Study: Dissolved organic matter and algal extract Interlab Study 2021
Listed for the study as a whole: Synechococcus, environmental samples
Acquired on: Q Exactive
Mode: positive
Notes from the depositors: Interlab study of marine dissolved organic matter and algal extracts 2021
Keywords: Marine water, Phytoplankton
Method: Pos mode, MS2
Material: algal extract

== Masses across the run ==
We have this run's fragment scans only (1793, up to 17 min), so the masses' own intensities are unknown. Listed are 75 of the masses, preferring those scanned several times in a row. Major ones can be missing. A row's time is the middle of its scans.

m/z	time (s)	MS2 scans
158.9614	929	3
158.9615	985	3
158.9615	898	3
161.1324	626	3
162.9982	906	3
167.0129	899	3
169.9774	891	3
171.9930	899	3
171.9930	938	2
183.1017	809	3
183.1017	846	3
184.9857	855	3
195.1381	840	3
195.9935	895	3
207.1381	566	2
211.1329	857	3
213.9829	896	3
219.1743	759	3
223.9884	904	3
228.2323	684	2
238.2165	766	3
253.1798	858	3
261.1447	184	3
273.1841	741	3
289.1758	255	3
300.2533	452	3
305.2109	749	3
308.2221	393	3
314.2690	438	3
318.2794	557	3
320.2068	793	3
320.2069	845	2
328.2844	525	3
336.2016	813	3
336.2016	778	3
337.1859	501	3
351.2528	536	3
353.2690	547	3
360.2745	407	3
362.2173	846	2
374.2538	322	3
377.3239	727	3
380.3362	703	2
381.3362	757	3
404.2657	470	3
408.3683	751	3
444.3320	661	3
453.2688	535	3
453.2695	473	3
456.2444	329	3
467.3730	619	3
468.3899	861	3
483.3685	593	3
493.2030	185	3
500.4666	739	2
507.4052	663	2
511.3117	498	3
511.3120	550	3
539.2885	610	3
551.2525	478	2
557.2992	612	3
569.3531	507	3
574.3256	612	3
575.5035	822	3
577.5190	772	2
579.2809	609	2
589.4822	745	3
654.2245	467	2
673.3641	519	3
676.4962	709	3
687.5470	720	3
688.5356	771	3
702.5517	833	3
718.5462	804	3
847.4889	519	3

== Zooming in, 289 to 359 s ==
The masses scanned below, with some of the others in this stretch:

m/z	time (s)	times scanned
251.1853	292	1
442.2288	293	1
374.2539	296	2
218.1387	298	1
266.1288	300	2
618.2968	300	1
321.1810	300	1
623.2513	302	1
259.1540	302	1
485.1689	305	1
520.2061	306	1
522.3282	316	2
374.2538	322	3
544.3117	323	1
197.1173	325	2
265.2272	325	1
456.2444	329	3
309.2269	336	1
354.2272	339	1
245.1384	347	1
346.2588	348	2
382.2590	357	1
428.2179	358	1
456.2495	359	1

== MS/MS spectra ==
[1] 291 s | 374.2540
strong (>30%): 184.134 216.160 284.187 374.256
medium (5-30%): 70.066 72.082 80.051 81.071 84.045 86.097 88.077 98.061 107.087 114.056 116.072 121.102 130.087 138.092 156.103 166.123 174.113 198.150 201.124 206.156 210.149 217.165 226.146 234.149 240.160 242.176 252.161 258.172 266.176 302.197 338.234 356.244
Likely formula C19H35NO6 ([M+H]+, ion C19H36NO6+).
Peak formulas, by exact mass:
  374.256 = C19H36NO6+ (precursor)
  356.244 = C19H34NO5+
  338.234 = C19H32NO4+
  302.197 = C15H28NO5+
  284.187 = C15H26NO4+
  258.172 = C13H24NO4+
  240.160 = C13H22NO3+
  226.146 = C12H20NO3+
  216.160 = C11H22NO3+
  198.150 = C11H20NO2+
  184.134 = C10H18NO2+
  174.113 = C8H16NO3+
  166.123 = C10H16NO+
  156.103 = C8H14NO2+
  138.092 = C8H12NO+
  130.087 = C6H12NO2+
  116.072 = C5H10NO2+
  114.056 = C5H8NO2+
  107.087 = C8H11+
  98.061 = C5H8NO+
  88.077 = C4H10NO+
  86.097 = C5H12N+
  84.045 = C4H6NO+
  81.071 = C6H9+
  80.051 = C5H6N+
  72.082 = C4H10N+
  70.066 = C4H8N+

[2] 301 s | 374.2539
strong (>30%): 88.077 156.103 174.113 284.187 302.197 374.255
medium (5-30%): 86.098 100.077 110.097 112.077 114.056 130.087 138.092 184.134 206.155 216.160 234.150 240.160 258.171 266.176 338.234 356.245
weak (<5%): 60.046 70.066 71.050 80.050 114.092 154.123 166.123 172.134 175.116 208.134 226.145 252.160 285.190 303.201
Likely formula C19H35NO6 ([M+H]+, ion C19H36NO6+).
Peak formulas, by exact mass:
  374.255 = C19H36NO6+ (precursor)
  356.245 = C19H34NO5+
  338.234 = C19H32NO4+
  302.197 = C15H28NO5+
  284.187 = C15H26NO4+
  258.171 = C13H24NO4+
  240.160 = C13H22NO3+
  226.145 = C12H20NO3+
  216.160 = C11H22NO3+
  184.134 = C10H18NO2+
  174.113 = C8H16NO3+
  172.134 = C9H18NO2+
  166.123 = C10H16NO+
  156.103 = C8H14NO2+
  154.123 = C9H16NO+
  138.092 = C8H12NO+
  130.087 = C6H12NO2+
  114.092 = C6H12NO+
  114.056 = C5H8NO2+
  112.077 = C6H10NO+
  110.097 = C7H12N+
  100.077 = C5H10NO+
  88.077 = C4H10NO+
  86.098 = C5H12N+
  80.050 = C5H6N+
  71.050 = C4H7O+
  70.066 = C4H8N+
  60.046 = C2H6NO+

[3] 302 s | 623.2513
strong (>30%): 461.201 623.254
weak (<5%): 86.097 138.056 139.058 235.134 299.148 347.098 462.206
Likely formula C25H44O16 ([M+Na]+, ion C25H44NaO16+).
Peak formulas, by exact mass:
  623.254 = C25H44NaO16+ (precursor)
  461.201 = C19H34NaO11+
  347.098 = C12H20NaO10+
  299.148 = C13H24NaO6+
  235.134 = C14H19O3+

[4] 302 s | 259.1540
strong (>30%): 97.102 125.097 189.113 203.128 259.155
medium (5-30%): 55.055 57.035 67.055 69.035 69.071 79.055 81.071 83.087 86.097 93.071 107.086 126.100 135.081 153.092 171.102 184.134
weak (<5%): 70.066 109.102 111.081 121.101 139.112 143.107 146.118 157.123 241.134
Neutral losses: C6H10O5 to 97.102. By mass alone: 107.086 C8H11+, 97.102 C7H13+, 93.071 C7H9+, 86.097 C5H12N+, 83.087 C6H11+, 81.071 C6H9+, 79.055 C6H7+, 69.071 C5H9+, 69.035 C4H5O+, 67.055 C5H7+.

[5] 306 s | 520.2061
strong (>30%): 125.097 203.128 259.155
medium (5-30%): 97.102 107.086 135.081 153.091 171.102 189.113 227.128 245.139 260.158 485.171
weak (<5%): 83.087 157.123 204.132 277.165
Likely formula C19H34O13S ([M+NH4]+, ion C19H38NO13S+). Class: Glycerolipids.
Peak formulas, by exact mass:
  485.171 = C19H33O12S+
  259.155 = C13H23O5+
  245.139 = C12H21O5+
  227.128 = C12H19O4+
  203.128 = C10H19O4+
  189.113 = C9H17O4+
  171.102 = C9H15O3+
  153.091 = C9H13O2+
  135.081 = C9H11O+
  107.086 = C8H11+
  97.102 = C7H13+
  83.087 = C6H11+
Candidates for C19H34O13S [M+NH4]+, with the chance of each:
  COC(=O)CCCCCCCC(=O)OCC(O)COC1OC(CS(=O)(=O)O)C(O)C(O)C1O (in silico): 0.15
  COC(=O)CCCCCCCC(=O)OCC(CO)OC1OC(CS(=O)(=O)O)C(O)C(O)C1O (in silico): 0.03
  none of these: 0.82

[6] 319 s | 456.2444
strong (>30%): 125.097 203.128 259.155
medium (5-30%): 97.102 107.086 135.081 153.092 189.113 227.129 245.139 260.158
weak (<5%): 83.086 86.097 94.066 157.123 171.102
Likely formula C19H34O11 ([M+NH4]+, ion C19H38NO11+). Class: Glycerolipids.
Peak formulas, by exact mass:
  259.155 = C13H23O5+
  245.139 = C12H21O5+
  227.129 = C12H19O4+
  203.128 = C10H19O4+
  189.113 = C9H17O4+
  153.092 = C9H13O2+
  135.081 = C9H11O+
  107.086 = C8H11+
  97.102 = C7H13+

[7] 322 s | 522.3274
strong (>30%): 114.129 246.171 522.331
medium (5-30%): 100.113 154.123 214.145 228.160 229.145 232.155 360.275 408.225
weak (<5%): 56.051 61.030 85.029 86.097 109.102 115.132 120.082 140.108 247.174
Ion formula probably C25H48NO10+.
Peak formulas, by exact mass:
  522.331 = C25H48NO10+ (precursor)
  408.225 = C18H34NO9+
  246.171 = C12H24NO4+
  229.145 = C12H21O4+
  228.160 = C12H22NO3+
  214.145 = C11H20NO3+
  154.123 = C9H16NO+
  114.129 = C7H16N+
  109.102 = C8H13+
  100.113 = C6H14N+
  85.029 = C4H5O2+
  56.051 = C3H6N+

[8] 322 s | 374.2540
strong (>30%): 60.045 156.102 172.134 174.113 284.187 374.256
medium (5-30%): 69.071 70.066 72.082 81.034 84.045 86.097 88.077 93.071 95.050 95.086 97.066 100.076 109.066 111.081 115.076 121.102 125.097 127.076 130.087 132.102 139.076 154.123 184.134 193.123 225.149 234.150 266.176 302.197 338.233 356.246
Likely formula C19H35NO6 ([M+H]+, ion C19H36NO6+).
Peak formulas, by exact mass:
  374.256 = C19H36NO6+ (precursor)
  356.246 = C19H34NO5+
  302.197 = C15H28NO5+
  284.187 = C15H26NO4+
  193.123 = C12H17O2+
  184.134 = C10H18NO2+
  174.113 = C8H16NO3+
  172.134 = C9H18NO2+
  156.102 = C8H14NO2+
  154.123 = C9H16NO+
  139.076 = C8H11O2+
  132.102 = C6H14NO2+
  130.087 = C6H12NO2+
  127.076 = C7H11O2+
  115.076 = C6H11O2+
  111.081 = C7H11O+
  109.066 = C7H9O+
  100.076 = C5H10NO+
  97.066 = C6H9O+
  95.086 = C7H11+
  95.050 = C6H7O+
  93.071 = C7H9+
  88.077 = C4H10NO+
  86.097 = C5H12N+
  84.045 = C4H6NO+
  81.034 = C5H5O+
  72.082 = C4H10N+
  70.066 = C4H8N+
  69.071 = C5H9+
  60.045 = C2H6NO+

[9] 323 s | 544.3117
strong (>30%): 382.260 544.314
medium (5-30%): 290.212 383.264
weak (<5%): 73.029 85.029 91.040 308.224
Ion formula probably C27H46NO10+.
Peak formulas, by exact mass:
  544.314 = C27H46NO10+ (precursor)
  382.260 = C21H36NO5+
  290.212 = C18H28NO2+

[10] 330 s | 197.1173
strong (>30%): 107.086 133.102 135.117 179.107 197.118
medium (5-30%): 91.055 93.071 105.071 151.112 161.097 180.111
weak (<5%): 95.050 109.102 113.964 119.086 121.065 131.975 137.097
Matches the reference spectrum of Loliolide. Formula C11H16O3, ion [M+H]+, structure C1C(O)CC2(C)OC(=O)C=C2C1(C)C. (Organoheterocyclic compounds > Benzofurans).
Peak formulas, by exact mass:
  197.118 = C11H17O3+ (precursor)
  179.107 = C11H15O2+
  161.097 = C11H13O+
  151.112 = C10H15O+
  121.065 = C8H9O+
  119.086 = C9H11+
  109.102 = C8H13+
  107.086 = C8H11+
  105.071 = C8H9+
  95.050 = C6H7O+
  93.071 = C7H9+
  91.055 = C7H7+

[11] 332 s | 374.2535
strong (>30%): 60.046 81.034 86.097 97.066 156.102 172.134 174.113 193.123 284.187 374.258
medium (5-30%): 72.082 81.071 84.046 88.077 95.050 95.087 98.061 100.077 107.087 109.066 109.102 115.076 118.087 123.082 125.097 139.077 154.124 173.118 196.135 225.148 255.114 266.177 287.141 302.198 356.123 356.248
Likely formula C19H35NO6 ([M+H]+, ion C19H36NO6+).
Peak formulas, by exact mass:
  374.258 = C19H36NO6+ (precursor)
  302.198 = C15H28NO5+
  284.187 = C15H26NO4+
  196.135 = C11H18NO2+
  193.123 = C12H17O2+
  174.113 = C8H16NO3+
  173.118 = C9H17O3+
  172.134 = C9H18NO2+
  156.102 = C8H14NO2+
  154.124 = C9H16NO+
  139.077 = C8H11O2+
  118.087 = C5H12NO2+
  115.076 = C6H11O2+
  109.102 = C8H13+
  109.066 = C7H9O+
  107.087 = C8H11+
  100.077 = C5H10NO+
  98.061 = C5H8NO+
  97.066 = C6H9O+
  95.087 = C7H11+
  95.050 = C6H7O+
  88.077 = C4H10NO+
  86.097 = C5H12N+
  84.046 = C4H6NO+
  81.071 = C6H9+
  81.034 = C5H5O+
  72.082 = C4H10N+
  60.046 = C2H6NO+

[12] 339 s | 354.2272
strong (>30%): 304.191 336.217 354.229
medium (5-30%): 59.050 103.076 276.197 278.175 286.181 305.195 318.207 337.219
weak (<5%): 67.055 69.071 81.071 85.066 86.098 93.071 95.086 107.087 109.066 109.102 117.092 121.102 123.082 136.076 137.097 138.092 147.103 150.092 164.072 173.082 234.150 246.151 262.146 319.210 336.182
Likely formula C19H31NO5 ([M+H]+, ion C19H32NO5+).

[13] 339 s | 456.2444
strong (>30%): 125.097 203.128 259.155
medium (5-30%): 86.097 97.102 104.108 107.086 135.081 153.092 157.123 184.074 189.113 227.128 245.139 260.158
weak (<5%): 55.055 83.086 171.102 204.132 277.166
Likely formula C19H34O11 ([M+NH4]+, ion C19H38NO11+). Class: Glycerolipids.
Peak formulas, by exact mass:
  259.155 = C13H23O5+
  245.139 = C12H21O5+
  227.128 = C12H19O4+
  203.128 = C10H19O4+
  189.113 = C9H17O4+
  171.102 = C9H15O3+
  157.123 = C9H17O2+
  153.092 = C9H13O2+
  135.081 = C9H11O+
  107.086 = C8H11+
  97.102 = C7H13+
  83.086 = C6H11+

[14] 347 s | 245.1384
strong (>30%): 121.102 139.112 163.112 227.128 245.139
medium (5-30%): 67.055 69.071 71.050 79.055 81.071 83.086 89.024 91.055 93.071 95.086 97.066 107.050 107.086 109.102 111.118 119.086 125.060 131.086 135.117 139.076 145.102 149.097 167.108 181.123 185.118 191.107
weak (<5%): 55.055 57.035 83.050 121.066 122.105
Likely formula C12H20O5 ([M+H]+, ion C12H21O5+).
Peak formulas, by exact mass:
  245.139 = C12H21O5+ (precursor)
  191.107 = C12H15O2+
  185.118 = C10H17O3+
  181.123 = C11H17O2+
  167.108 = C10H15O2+
  163.112 = C11H15O+
  149.097 = C10H13O+
  145.102 = C11H13+
  139.112 = C9H15O+
  139.076 = C8H11O2+
  131.086 = C10H11+
  125.060 = C7H9O2+
  121.066 = C8H9O+
  119.086 = C9H11+
  111.118 = C8H15+
  109.102 = C8H13+
  107.086 = C8H11+
  107.050 = C7H7O+
  97.066 = C6H9O+
  95.086 = C7H11+
  93.071 = C7H9+
  91.055 = C7H7+
  89.024 = C3H5O3+
  83.086 = C6H11+
  83.050 = C5H7O+
  81.071 = C6H9+
  79.055 = C6H7+
  71.050 = C4H7O+
  69.071 = C5H9+
  67.055 = C5H7+
  57.035 = C3H5O+
  55.055 = C4H7+
Candidates for C12H20O5 [M+H]+, with the chance of each:
  Pandangolide 1a, CC1CCCCCC(O)C(=O)C(O)CC(=O)O1: 0.05
  6-[5-(carboxymethyl)oxolan-2-yl]hexanoic acid, O=C(O)CCCCCC1CCC(CC(=O)O)O1: 0.05
  O=C(O)CCCCCCCC1OC(=O)CC1O: 0.03
  none of these: 0.87

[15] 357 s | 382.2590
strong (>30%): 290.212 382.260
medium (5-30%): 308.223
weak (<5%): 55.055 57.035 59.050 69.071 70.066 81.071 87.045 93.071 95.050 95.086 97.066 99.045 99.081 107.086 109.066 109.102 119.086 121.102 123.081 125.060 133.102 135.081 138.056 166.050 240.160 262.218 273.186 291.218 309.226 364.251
Likely formula C21H35NO5 ([M+H]+, ion C21H36NO5+).
Peak formulas, by exact mass:
  382.260 = C21H36NO5+ (precursor)
  364.251 = C21H34NO4+
  290.212 = C18H28NO2+
  262.218 = C17H28NO+
  109.102 = C8H13+
  109.066 = C7H9O+
  107.086 = C8H11+
  97.066 = C6H9O+
  95.086 = C7H11+
  87.045 = C4H7O2+
  81.071 = C6H9+
  57.035 = C3H5O+

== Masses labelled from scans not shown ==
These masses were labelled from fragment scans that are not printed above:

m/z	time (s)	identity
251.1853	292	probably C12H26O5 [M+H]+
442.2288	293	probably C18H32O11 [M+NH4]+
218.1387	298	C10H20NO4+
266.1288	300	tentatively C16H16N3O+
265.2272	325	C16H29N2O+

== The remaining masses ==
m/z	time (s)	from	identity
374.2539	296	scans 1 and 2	probably C19H35NO6 [M+H]+
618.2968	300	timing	probably [M+NH4]+ of the molecule that gives 623.2513 (C25H44O16)
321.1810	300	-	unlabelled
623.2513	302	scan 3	probably C25H44O16 [M+Na]+
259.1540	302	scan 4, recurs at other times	unlabelled (perhaps background, or a peak's tail)
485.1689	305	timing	probably [M+H-H2O]+ of the molecule that gives 520.2061 (C19H34O13S)
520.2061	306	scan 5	probably C19H34O13S [M+NH4]+
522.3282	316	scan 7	tentatively C25H48NO10+
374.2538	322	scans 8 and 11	probably C19H35NO6 [M+H]+
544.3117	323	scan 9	tentatively C27H46NO10+
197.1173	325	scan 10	putatively Loliolide, C11H16O3 [M+H]+
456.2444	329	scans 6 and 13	probably C19H34O11 [M+NH4]+
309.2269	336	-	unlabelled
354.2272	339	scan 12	probably C19H31NO5 [M+H]+
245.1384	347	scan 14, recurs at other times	probably C12H20O5 [M+H]+ (perhaps background, or a peak's tail)
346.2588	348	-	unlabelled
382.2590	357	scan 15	probably C21H35NO5 [M+H]+
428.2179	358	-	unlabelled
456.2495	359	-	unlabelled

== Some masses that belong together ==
- At 302 s, 2 masses probably come from one molecule, C25H44O16: 623.2513 [M+Na]+ and 618.2968 [M+NH4]+.
- At 306 s, 2 masses probably come from one molecule, C19H34O13S: 520.2061 [M+NH4]+ and 485.1689 [M+H-H2O]+.